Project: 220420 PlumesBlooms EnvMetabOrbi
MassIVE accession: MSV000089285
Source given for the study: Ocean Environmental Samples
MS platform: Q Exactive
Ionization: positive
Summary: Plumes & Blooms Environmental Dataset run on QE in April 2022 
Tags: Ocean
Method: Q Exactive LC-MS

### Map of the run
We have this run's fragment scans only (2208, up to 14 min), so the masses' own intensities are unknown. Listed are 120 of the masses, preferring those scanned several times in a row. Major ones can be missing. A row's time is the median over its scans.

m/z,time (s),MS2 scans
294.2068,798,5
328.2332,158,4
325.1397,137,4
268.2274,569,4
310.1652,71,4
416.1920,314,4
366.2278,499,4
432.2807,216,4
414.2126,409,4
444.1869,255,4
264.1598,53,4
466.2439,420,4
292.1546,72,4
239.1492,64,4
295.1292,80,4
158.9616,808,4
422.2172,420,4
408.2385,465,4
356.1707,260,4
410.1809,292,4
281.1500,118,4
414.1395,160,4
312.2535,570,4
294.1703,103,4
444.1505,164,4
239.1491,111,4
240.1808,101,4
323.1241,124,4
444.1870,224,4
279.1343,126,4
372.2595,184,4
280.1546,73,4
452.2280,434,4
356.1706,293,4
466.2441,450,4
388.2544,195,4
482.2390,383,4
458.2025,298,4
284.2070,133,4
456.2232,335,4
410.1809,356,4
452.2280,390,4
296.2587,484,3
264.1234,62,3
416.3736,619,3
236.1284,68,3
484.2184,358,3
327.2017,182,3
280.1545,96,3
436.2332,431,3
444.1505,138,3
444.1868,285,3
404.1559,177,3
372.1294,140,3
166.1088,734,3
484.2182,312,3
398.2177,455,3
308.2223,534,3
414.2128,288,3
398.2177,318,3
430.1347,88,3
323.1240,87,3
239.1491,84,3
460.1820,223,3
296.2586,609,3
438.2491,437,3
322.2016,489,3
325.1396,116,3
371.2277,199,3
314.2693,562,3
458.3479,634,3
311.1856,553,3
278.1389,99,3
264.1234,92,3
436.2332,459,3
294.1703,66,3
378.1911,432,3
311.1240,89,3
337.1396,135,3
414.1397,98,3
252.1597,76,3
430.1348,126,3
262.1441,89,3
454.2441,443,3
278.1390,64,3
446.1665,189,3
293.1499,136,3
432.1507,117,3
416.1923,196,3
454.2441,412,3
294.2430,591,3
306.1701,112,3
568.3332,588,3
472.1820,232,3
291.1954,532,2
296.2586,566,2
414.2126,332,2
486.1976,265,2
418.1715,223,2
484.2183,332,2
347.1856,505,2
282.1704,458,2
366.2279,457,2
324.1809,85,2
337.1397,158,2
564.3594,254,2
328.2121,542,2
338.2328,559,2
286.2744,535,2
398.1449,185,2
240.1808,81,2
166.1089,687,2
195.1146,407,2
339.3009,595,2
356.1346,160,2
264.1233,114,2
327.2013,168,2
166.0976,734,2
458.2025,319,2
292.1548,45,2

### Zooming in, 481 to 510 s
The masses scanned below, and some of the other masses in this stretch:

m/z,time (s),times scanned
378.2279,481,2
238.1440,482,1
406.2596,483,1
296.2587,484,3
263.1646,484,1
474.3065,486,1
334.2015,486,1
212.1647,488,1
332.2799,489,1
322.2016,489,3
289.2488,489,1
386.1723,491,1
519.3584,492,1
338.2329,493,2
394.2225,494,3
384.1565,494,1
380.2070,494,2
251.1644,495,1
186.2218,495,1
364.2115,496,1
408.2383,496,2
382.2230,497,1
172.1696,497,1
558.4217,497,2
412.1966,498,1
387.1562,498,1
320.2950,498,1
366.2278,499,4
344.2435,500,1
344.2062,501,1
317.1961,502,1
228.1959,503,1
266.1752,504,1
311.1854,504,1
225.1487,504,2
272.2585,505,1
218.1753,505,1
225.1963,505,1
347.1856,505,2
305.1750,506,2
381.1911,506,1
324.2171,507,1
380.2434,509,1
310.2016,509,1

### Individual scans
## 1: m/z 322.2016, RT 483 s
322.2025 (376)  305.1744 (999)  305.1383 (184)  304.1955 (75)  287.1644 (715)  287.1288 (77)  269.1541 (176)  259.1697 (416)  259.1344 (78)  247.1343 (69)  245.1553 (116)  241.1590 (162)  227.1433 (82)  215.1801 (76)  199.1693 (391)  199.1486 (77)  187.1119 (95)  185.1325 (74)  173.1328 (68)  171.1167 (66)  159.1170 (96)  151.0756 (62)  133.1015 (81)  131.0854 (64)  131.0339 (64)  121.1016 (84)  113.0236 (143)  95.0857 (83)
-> Likely formula C18H24O4 ([M+NH4]+, ion C18H28NO4+). Confidence 0.95.
Chance of each structure for C18H24O4 [M+NH4]+: C=C1CCC(C2CC(=O)OC2=O)C(=O)CCC2C1CC2(C)C: 6%; CC(C)=C1C(=O)OC2CCC3C(=C(C)C)C(=O)OC3CCC12: 4%; something else: 90%
Peak assignments: 322.2025 = precursor; 305.1744 = C18H25O4+ (NH3 lost); 287.1644 = C18H23O3+ (H2O + NH3 lost); 269.1541 = C18H21O2+ (2 H2O + NH3 lost); 259.1697 = C17H23O2+ (CH5NO2 lost); 241.1590 = C17H21O+; 227.1433 = C16H19O+; 215.1801 = C16H23+ (C2H5NO4 lost); 199.1693 = C12H23O2+ (C6H5NO2 lost); 199.1486 = C15H19+ (C3H9NO4 lost); 187.1119 = C13H15O+ (C5H13NO3 lost); 185.1325 = C14H17+ (C4H11NO4 lost); 173.1328 = C13H17+ (C5H11NO4 lost); 171.1167 = C13H15+ (C5H13NO4 lost); 159.1170 = C12H15+ (C6H13NO4 lost); 151.0756 = C9H11O2+ (C9H17NO2 lost); 133.1015 = C10H13+ (C8H15NO4 lost); 131.0854 = C10H11+ (C8H17NO4 lost); 131.0339 = C5H7O4+ (C13H21N lost); 121.1016 = C9H13+; 113.0236 = C5H5O3+; 95.0857 = C7H11+

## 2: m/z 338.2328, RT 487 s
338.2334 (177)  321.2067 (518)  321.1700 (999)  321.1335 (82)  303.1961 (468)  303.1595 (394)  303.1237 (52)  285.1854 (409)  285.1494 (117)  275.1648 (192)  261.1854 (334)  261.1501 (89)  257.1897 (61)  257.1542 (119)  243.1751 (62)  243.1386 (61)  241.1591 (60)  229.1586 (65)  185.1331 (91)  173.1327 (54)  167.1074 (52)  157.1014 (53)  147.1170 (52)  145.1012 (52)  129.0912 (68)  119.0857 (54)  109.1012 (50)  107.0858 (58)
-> Likely formula C19H28O4 ([M+NH4]+, ion C19H32NO4+). Confidence 0.97.
Peak assignments: 338.2334 = precursor; 321.2067 = C19H29O4+ (NH3 lost); 303.1961 = C19H27O3+ (H2O + NH3 lost); 285.1854 = C19H25O2+ (2 H2O + NH3 lost); 275.1648 = C17H23O3+; 261.1854 = C17H25O2+ (C2H7NO2 lost); 257.1897 = C18H25O+; 257.1542 = C17H21O2+; 243.1751 = C17H23O+; 243.1386 = C16H19O2+; 241.1591 = C17H21O+; 229.1586 = C16H21O+; 185.1331 = C14H17+; 173.1327 = C13H17+ (C6H15NO4 lost); 167.1074 = C10H15O2+ (C9H17NO2 lost); 157.1014 = C12H13+; 147.1170 = C11H15+ (C8H17NO4 lost); 145.1012 = C11H13+ (C8H19NO4 lost); 129.0912 = C7H13O2+; 119.0857 = C9H11+; 109.1012 = C8H13+; 107.0858 = C8H11+

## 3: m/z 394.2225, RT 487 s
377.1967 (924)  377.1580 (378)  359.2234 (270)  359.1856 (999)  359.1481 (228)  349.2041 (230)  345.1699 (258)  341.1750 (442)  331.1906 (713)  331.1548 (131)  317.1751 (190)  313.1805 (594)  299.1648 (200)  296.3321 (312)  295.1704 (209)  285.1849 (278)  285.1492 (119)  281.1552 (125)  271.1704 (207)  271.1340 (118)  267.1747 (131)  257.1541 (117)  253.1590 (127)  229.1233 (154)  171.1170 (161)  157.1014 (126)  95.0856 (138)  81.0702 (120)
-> Likely formula C21H28O6 ([M+NH4]+, ion C21H32NO6+). Confidence 0.96.
Peak assignments: 377.1967 = C21H29O6+ (NH3 lost); 359.1856 = C21H27O5+ (H2O + NH3 lost); 345.1699 = C20H25O5+; 341.1750 = C21H25O4+ (2 H2O + NH3 lost); 331.1906 = C20H27O4+ (CH5NO2 lost); 331.1548 = C19H23O5+; 317.1751 = C19H25O4+ (C2H7NO2 lost); 313.1805 = C20H25O3+; 299.1648 = C19H23O3+; 295.1704 = C20H23O2+; 285.1849 = C19H25O2+ (C2H7NO4 lost); 285.1492 = C18H21O3+; 271.1704 = C18H23O2+ (C3H9NO4 lost); 267.1747 = C19H23O+; 257.1541 = C17H21O2+ (C4H11NO4 lost); 253.1590 = C18H21O+; 229.1233 = C15H17O2+ (C6H15NO4 lost); 171.1170 = C13H15+; 157.1014 = C12H13+; 95.0856 = C7H11+; 81.0702 = C6H9+

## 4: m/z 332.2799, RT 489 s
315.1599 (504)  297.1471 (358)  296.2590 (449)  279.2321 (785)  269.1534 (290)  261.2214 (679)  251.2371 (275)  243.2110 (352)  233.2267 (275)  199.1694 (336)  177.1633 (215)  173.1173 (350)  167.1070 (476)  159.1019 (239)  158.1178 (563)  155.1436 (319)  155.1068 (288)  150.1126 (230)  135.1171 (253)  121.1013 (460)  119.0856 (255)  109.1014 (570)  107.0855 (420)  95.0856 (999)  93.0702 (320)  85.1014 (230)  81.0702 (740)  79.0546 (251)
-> The ion is C18H38NO4+. Confidence 1.00.
Peak assignments: 296.2590 = C18H34NO2+ (2 H2O lost); 279.2321 = C18H31O2+ (2 H2O + NH3 lost); 261.2214 = C18H29O+; 251.2371 = C17H31O+; 243.2110 = C18H27+; 233.2267 = C17H29+; 199.1694 = C12H23O2+ (C6H15NO2 lost); 177.1633 = C13H21+; 173.1173 = C9H17O3+ (C9H21NO lost); 167.1070 = C10H15O2+; 159.1019 = C8H15O3+ (C10H23NO lost); 158.1178 = C8H16NO2+ (C10H22O2 lost); 155.1436 = C10H19O+ (C8H19NO3 lost); 155.1068 = C9H15O2+; 150.1126 = C6H16NO3+ (C12H22O lost); 135.1171 = C10H15+; 121.1013 = C9H13+; 119.0856 = C9H11+; 109.1014 = C8H13+; 107.0855 = C8H11+; 95.0856 = C7H11+; 93.0702 = C7H9+; 85.1014 = C6H13+; 81.0702 = C6H9+; 79.0546 = C6H7+

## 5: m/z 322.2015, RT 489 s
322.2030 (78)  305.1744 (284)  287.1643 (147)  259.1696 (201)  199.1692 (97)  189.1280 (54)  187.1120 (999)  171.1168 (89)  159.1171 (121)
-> Likely formula C18H24O4 ([M+NH4]+, ion C18H28NO4+). Confidence 0.97.
Chance of each structure for C18H24O4 [M+NH4]+: C=C1CCC(C2CC(=O)OC2=O)C(=O)CCC2C1CC2(C)C: 11%; something else: 89%
Peak assignments: 322.2030 = precursor; 305.1744 = C18H25O4+ (NH3 lost); 287.1643 = C18H23O3+ (H2O + NH3 lost); 259.1696 = C17H23O2+ (CH5NO2 lost); 199.1692 = C12H23O2+ (C6H5NO2 lost); 189.1280 = C13H17O+ (C5H11NO3 lost); 187.1120 = C13H15O+ (C5H13NO3 lost); 171.1168 = C13H15+ (C5H13NO4 lost); 159.1171 = C12H15+ (C6H13NO4 lost)

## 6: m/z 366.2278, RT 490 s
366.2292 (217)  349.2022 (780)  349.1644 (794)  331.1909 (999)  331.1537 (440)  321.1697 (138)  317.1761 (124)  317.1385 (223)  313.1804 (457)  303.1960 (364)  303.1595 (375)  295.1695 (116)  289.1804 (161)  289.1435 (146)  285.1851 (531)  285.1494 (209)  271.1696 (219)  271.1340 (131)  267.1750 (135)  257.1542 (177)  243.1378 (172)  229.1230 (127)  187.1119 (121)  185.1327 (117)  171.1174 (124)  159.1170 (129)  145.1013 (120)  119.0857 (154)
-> Likely formula C20H28O5 ([M+NH4]+, ion C20H32NO5+). Confidence 0.98.
Peak assignments: 366.2292 = precursor; 349.2022 = C20H29O5+ (NH3 lost); 331.1909 = C20H27O4+ (H2O + NH3 lost); 321.1697 = C18H25O5+ (C2H7N lost); 317.1761 = C19H25O4+; 313.1804 = C20H25O3+ (2 H2O + NH3 lost); 303.1960 = C19H27O3+ (CH5NO2 lost); 303.1595 = C18H23O4+; 295.1695 = C20H23O2+; 289.1804 = C18H25O3+ (C2H7NO2 lost); 289.1435 = C17H21O4+; 285.1851 = C19H25O2+; 285.1494 = C18H21O3+; 271.1696 = C18H23O2+; 271.1340 = C17H19O3+; 267.1750 = C19H23O+; 257.1542 = C17H21O2+; 187.1119 = C13H15O+ (C7H17NO4 lost); 185.1327 = C14H17+ (C6H15NO5 lost); 171.1174 = C13H15+ (C7H17NO5 lost); 159.1170 = C12H15+; 145.1013 = C11H13+; 119.0857 = C9H11+

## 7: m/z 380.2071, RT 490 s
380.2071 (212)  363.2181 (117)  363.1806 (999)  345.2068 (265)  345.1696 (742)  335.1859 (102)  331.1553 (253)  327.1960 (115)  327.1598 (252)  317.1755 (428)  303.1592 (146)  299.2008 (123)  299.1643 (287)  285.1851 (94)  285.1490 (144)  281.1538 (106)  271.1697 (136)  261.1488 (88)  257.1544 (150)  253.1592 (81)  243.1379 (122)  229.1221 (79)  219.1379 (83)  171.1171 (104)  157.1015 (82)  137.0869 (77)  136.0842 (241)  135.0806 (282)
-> Likely formula C20H26O6 ([M+NH4]+, ion C20H30NO6+). Confidence 0.95.
Peak assignments: 380.2071 = precursor; 363.1806 = C20H27O6+ (NH3 lost); 345.1696 = C20H25O5+ (H2O + NH3 lost); 335.1859 = C19H27O5+ (CH3NO lost); 331.1553 = C19H23O5+; 327.1598 = C20H23O4+ (2 H2O + NH3 lost); 317.1755 = C19H25O4+ (CH5NO2 lost); 303.1592 = C18H23O4+ (C2H7NO2 lost); 299.1643 = C19H23O3+; 285.1851 = C19H25O2+ (CH5NO4 lost); 285.1490 = C18H21O3+; 281.1538 = C19H21O2+; 271.1697 = C18H23O2+ (C2H7NO4 lost); 261.1488 = C16H21O3+ (C4H9NO3 lost); 257.1544 = C17H21O2+ (C3H9NO4 lost); 253.1592 = C18H21O+; 243.1379 = C16H19O2+ (C4H11NO4 lost); 229.1221 = C15H17O2+ (C5H13NO4 lost); 219.1379 = C14H19O2+ (C6H11NO4 lost); 171.1171 = C13H15+; 157.1015 = C12H13+; 135.0806 = C9H11O+

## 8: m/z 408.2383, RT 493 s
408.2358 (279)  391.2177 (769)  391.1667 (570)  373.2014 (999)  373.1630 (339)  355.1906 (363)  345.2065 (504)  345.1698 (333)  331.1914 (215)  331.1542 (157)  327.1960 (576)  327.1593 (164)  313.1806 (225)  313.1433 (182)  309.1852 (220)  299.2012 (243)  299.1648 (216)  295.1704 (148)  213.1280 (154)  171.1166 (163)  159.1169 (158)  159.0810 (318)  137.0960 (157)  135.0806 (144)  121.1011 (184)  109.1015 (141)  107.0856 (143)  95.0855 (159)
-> Likely formula C22H30O6 ([M+NH4]+, ion C22H34NO6+). Confidence 0.93.
Peak assignments: 408.2358 = precursor; 373.2014 = C22H29O5+ (H2O + NH3 lost); 355.1906 = C22H27O4+ (2 H2O + NH3 lost); 345.2065 = C21H29O4+ (CH5NO2 lost); 345.1698 = C20H25O5+; 331.1914 = C20H27O4+ (C2H7NO2 lost); 331.1542 = C19H23O5+; 327.1960 = C21H27O3+; 327.1593 = C20H23O4+; 313.1806 = C20H25O3+; 313.1433 = C19H21O4+; 309.1852 = C21H25O2+; 299.2012 = C20H27O2+ (C2H7NO4 lost); 299.1648 = C19H23O3+; 295.1704 = C20H23O2+; 213.1280 = C15H17O+ (C7H17NO5 lost); 171.1166 = C13H15+; 159.1169 = C12H15+; 159.0810 = C11H11O+; 137.0960 = C9H13O+; 135.0806 = C9H11O+; 121.1011 = C9H13+; 109.1015 = C8H13+; 107.0856 = C8H11+; 95.0855 = C7H11+

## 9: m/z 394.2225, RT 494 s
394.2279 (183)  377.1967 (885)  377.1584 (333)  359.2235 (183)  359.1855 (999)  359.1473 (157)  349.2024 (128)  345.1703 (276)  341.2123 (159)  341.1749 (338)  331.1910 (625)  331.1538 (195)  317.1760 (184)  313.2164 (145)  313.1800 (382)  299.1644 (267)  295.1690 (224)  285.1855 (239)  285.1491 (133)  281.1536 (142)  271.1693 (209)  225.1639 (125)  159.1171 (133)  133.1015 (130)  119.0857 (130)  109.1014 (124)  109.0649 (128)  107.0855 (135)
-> Likely formula C21H28O6 ([M+NH4]+, ion C21H32NO6+). Confidence 0.96.
Peak assignments: 377.1967 = C21H29O6+ (NH3 lost); 359.1855 = C21H27O5+ (H2O + NH3 lost); 349.2024 = C20H29O5+ (CH3NO lost); 345.1703 = C20H25O5+; 341.1749 = C21H25O4+ (2 H2O + NH3 lost); 331.1910 = C20H27O4+ (CH5NO2 lost); 331.1538 = C19H23O5+; 317.1760 = C19H25O4+ (C2H7NO2 lost); 313.1800 = C20H25O3+; 299.1644 = C19H23O3+; 295.1690 = C20H23O2+; 285.1855 = C19H25O2+ (C2H7NO4 lost); 285.1491 = C18H21O3+; 281.1536 = C19H21O2+; 271.1693 = C18H23O2+ (C3H9NO4 lost); 225.1639 = C17H21+ (C4H11NO6 lost); 159.1171 = C12H15+; 133.1015 = C10H13+; 119.0857 = C9H11+; 109.1014 = C8H13+; 109.0649 = C7H9O+; 107.0855 = C8H11+

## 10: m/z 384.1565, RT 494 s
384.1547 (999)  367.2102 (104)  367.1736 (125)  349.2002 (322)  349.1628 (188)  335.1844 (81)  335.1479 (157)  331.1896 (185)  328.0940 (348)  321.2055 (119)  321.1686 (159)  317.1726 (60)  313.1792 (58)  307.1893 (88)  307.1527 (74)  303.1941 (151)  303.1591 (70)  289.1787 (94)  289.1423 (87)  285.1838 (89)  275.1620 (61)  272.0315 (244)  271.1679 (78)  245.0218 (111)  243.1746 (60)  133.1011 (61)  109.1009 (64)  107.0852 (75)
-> Neutral losses: C4H8 to 328.0940. Fragments with one fitting formula: 133.1011 C10H13+, 109.1009 C8H13+, 107.0852 C8H11+.

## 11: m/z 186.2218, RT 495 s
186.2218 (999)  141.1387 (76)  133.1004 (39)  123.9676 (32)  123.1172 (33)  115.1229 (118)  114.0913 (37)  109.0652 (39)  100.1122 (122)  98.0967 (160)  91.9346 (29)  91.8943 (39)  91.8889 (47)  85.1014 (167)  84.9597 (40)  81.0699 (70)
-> The ion is C12H28N+.

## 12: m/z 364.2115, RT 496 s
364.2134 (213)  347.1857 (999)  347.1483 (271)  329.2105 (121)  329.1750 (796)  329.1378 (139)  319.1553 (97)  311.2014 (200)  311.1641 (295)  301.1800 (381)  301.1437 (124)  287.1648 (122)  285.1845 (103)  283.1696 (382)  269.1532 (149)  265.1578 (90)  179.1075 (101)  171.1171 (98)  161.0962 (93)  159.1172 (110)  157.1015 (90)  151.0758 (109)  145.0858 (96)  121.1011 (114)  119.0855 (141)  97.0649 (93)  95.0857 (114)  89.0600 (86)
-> Likely formula C20H26O5 ([M+NH4]+, ion C20H30NO5+). Confidence 0.95.
Peak assignments: 364.2134 = precursor; 347.1857 = C20H27O5+ (NH3 lost); 329.1750 = C20H25O4+ (H2O + NH3 lost); 319.1553 = C18H23O5+ (C2H7N lost); 311.1641 = C20H23O3+ (2 H2O + NH3 lost); 301.1800 = C19H25O3+ (CH5NO2 lost); 301.1437 = C18H21O4+; 287.1648 = C18H23O3+ (C2H7NO2 lost); 285.1845 = C19H25O2+ (CH5NO3 lost); 283.1696 = C19H23O2+; 269.1532 = C18H21O2+; 179.1075 = C11H15O2+ (C9H15NO3 lost); 171.1171 = C13H15+ (C7H15NO5 lost); 161.0962 = C11H13O+; 159.1172 = C12H15+; 157.1015 = C12H13+; 151.0758 = C9H11O2+; 145.0858 = C7H13O3+; 121.1011 = C9H13+; 119.0855 = C9H11+; 97.0649 = C6H9O+; 95.0857 = C7H11+

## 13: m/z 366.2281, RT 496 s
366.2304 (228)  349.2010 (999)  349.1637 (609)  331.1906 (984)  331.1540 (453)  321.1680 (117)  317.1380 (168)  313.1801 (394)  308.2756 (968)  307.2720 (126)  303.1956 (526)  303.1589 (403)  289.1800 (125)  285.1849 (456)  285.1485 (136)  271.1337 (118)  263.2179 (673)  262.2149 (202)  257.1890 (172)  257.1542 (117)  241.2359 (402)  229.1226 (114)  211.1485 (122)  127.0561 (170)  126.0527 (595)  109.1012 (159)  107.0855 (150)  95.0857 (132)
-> Likely formula C20H28O5 ([M+NH4]+, ion C20H32NO5+). Confidence 0.97.
Peak assignments: 366.2304 = precursor; 349.2010 = C20H29O5+ (NH3 lost); 331.1906 = C20H27O4+ (H2O + NH3 lost); 313.1801 = C20H25O3+ (2 H2O + NH3 lost); 303.1956 = C19H27O3+ (CH5NO2 lost); 303.1589 = C18H23O4+; 289.1800 = C18H25O3+ (C2H7NO2 lost); 285.1849 = C19H25O2+; 285.1485 = C18H21O3+; 271.1337 = C17H19O3+; 257.1542 = C17H21O2+; 109.1012 = C8H13+; 107.0855 = C8H11+; 95.0857 = C7H11+

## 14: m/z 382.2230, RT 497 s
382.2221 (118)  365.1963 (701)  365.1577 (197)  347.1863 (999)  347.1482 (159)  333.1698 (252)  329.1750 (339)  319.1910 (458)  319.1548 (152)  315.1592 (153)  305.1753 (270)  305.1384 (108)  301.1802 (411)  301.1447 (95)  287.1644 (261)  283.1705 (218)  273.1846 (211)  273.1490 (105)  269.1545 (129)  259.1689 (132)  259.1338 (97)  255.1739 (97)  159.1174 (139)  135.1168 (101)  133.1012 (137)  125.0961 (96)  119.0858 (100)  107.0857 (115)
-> Likely formula C20H28O6 ([M+NH4]+, ion C20H32NO6+). Confidence 0.97.
Peak assignments: 382.2221 = precursor; 365.1963 = C20H29O6+ (NH3 lost); 347.1863 = C20H27O5+ (H2O + NH3 lost); 333.1698 = C19H25O5+; 329.1750 = C20H25O4+ (2 H2O + NH3 lost); 319.1910 = C19H27O4+ (CH5NO2 lost); 319.1548 = C18H23O5+; 315.1592 = C19H23O4+; 305.1753 = C18H25O4+ (C2H7NO2 lost); 305.1384 = C17H21O5+; 301.1802 = C19H25O3+; 301.1447 = C18H21O4+; 287.1644 = C18H23O3+; 283.1705 = C19H23O2+; 273.1846 = C18H25O2+ (C2H7NO4 lost); 273.1490 = C17H21O3+; 269.1545 = C18H21O2+; 259.1689 = C17H23O2+ (C3H9NO4 lost); 255.1739 = C18H23O+; 159.1174 = C12H15+; 135.1168 = C10H15+; 133.1012 = C10H13+; 125.0961 = C8H13O+; 119.0858 = C9H11+; 107.0857 = C8H11+

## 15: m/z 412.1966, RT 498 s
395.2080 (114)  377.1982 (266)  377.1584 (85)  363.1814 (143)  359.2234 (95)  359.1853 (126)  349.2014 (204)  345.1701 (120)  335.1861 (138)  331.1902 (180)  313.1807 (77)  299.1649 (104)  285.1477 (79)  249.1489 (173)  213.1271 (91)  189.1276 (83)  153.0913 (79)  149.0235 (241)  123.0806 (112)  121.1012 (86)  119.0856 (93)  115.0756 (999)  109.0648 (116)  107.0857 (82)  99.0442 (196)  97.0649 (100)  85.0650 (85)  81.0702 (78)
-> Likely formula C20H26O8 ([M+NH4]+, ion C20H30NO8+). Confidence 0.85.
Peak assignments: 335.1861 = C19H27O5+ (CH3NO3 lost); 299.1649 = C19H23O3+; 249.1489 = C15H21O3+ (C5H9NO5 lost); 213.1271 = C15H17O+ (C5H13NO7 lost); 189.1276 = C13H17O+; 153.0913 = C9H13O2+; 149.0235 = C8H5O3+; 123.0806 = C8H11O+; 121.1012 = C9H13+; 119.0856 = C9H11+; 115.0756 = C6H11O2+; 109.0648 = C7H9O+; 107.0857 = C8H11+; 99.0442 = C5H7O2+; 97.0649 = C6H9O+; 85.0650 = C5H9O+; 81.0702 = C6H9+

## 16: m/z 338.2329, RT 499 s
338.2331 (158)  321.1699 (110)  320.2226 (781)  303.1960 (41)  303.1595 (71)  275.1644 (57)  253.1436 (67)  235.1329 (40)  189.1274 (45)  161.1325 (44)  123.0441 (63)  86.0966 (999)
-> Likely formula C19H31NO4 ([M+H]+, ion C19H32NO4+). Confidence 0.83.
Peak assignments: 338.2331 = precursor; 320.2226 = C19H30NO3+ (H2O lost); 303.1960 = C19H27O3+ (H2O + NH3 lost); 275.1644 = C17H23O3+; 253.1436 = C14H21O4+ (C5H11N lost); 235.1329 = C14H19O3+ (C5H13NO lost); 189.1274 = C13H17O+ (C6H15NO3 lost); 161.1325 = C12H17+ (C7H15NO4 lost); 123.0441 = C7H7O2+; 86.0966 = C5H12N+

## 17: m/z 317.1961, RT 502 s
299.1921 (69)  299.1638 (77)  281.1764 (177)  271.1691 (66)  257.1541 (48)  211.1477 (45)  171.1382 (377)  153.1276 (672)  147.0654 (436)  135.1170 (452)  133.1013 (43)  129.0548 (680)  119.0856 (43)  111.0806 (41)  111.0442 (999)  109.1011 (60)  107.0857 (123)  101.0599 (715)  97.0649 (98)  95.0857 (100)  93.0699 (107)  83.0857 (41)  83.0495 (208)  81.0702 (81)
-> Likely formula C16H28O6 ([M+H]+, ion C16H29O6+). Confidence 0.97.
Peak assignments: 171.1382 = C10H19O2+ (C6H10O4 lost); 153.1276 = C10H17O+ (C6H12O5 lost); 147.0654 = C6H11O4+ (C10H18O2 lost); 135.1170 = C10H15+ (C6H14O6 lost); 133.1013 = C10H13+; 129.0548 = C6H9O3+ (C10H20O3 lost); 119.0856 = C9H11+; 111.0806 = C7H11O+; 111.0442 = C6H7O2+; 109.1011 = C8H13+; 107.0857 = C8H11+; 101.0599 = C5H9O2+; 97.0649 = C6H9O+; 95.0857 = C7H11+; 93.0699 = C7H9+; 83.0857 = C6H11+; 83.0495 = C5H7O+; 81.0702 = C6H9+

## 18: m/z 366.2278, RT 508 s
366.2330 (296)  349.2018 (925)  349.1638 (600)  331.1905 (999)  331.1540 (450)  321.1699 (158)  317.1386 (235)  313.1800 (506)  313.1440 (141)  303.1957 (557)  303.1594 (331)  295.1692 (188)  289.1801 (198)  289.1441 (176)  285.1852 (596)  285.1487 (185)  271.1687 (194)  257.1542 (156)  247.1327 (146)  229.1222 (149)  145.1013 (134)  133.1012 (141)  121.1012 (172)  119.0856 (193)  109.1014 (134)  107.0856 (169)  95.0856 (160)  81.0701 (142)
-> Likely formula C20H28O5 ([M+NH4]+, ion C20H32NO5+). Confidence 0.97.
Peak assignments: 349.2018 = C20H29O5+ (NH3 lost); 331.1905 = C20H27O4+ (H2O + NH3 lost); 321.1699 = C18H25O5+ (C2H7N lost); 313.1800 = C20H25O3+ (2 H2O + NH3 lost); 303.1957 = C19H27O3+ (CH5NO2 lost); 303.1594 = C18H23O4+; 295.1692 = C20H23O2+; 289.1801 = C18H25O3+ (C2H7NO2 lost); 289.1441 = C17H21O4+; 285.1852 = C19H25O2+; 285.1487 = C18H21O3+; 271.1687 = C18H23O2+; 257.1542 = C17H21O2+; 247.1327 = C15H19O3+ (C5H13NO2 lost); 145.1013 = C11H13+; 133.1012 = C10H13+; 121.1012 = C9H13+; 119.0856 = C9H11+; 109.1014 = C8H13+; 107.0856 = C8H11+; 95.0856 = C7H11+; 81.0701 = C6H9+

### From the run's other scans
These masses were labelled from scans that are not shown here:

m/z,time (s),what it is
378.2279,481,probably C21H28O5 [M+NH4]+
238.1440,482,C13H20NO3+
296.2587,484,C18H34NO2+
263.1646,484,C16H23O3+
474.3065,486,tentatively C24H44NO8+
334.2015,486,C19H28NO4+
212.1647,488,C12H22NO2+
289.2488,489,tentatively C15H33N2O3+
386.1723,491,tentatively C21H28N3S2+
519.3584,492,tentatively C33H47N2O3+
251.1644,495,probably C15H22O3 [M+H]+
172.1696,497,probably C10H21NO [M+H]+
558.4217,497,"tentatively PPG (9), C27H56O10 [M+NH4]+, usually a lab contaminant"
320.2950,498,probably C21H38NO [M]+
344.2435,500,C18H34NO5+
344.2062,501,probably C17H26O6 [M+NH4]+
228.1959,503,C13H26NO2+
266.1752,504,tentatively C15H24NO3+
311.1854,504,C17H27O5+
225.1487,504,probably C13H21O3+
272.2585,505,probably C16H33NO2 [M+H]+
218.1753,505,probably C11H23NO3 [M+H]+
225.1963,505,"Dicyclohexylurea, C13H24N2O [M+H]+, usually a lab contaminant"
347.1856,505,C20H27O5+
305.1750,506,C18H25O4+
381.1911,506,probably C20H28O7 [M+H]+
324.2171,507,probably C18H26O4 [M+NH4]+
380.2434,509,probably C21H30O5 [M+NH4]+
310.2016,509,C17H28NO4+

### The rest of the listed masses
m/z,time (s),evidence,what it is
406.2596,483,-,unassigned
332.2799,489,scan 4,C18H38NO4+
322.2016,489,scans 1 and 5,probably C18H24O4 [M+NH4]+
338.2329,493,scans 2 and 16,probably C19H28O4 [M+NH4]+
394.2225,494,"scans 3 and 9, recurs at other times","probably C21H28O6 [M+NH4]+ (perhaps background, or a peak's tail)"
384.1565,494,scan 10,unassigned
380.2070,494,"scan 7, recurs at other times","probably C20H26O6 [M+NH4]+ (perhaps background, or a peak's tail)"
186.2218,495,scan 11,probably C12H28N+
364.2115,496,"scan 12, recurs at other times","probably C20H26O5 [M+NH4]+ (perhaps background, or a peak's tail)"
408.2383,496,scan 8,probably C22H30O6 [M+NH4]+
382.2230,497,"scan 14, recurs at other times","probably C20H28O6 [M+NH4]+ (perhaps background, or a peak's tail)"
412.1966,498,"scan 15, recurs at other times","probably C20H26O8 [M+NH4]+ (perhaps background, or a peak's tail)"
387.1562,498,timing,probably [M+K]+ of the molecule that gives 366.2278 (C20H28O5)
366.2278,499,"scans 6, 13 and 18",probably C20H28O5 [M+NH4]+
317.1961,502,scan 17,probably C16H28O6 [M+H]+

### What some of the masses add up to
- At 499 s, 2 masses probably come from one molecule, C20H28O5: 366.2278 [M+NH4]+ and 387.1562 [M+K]+.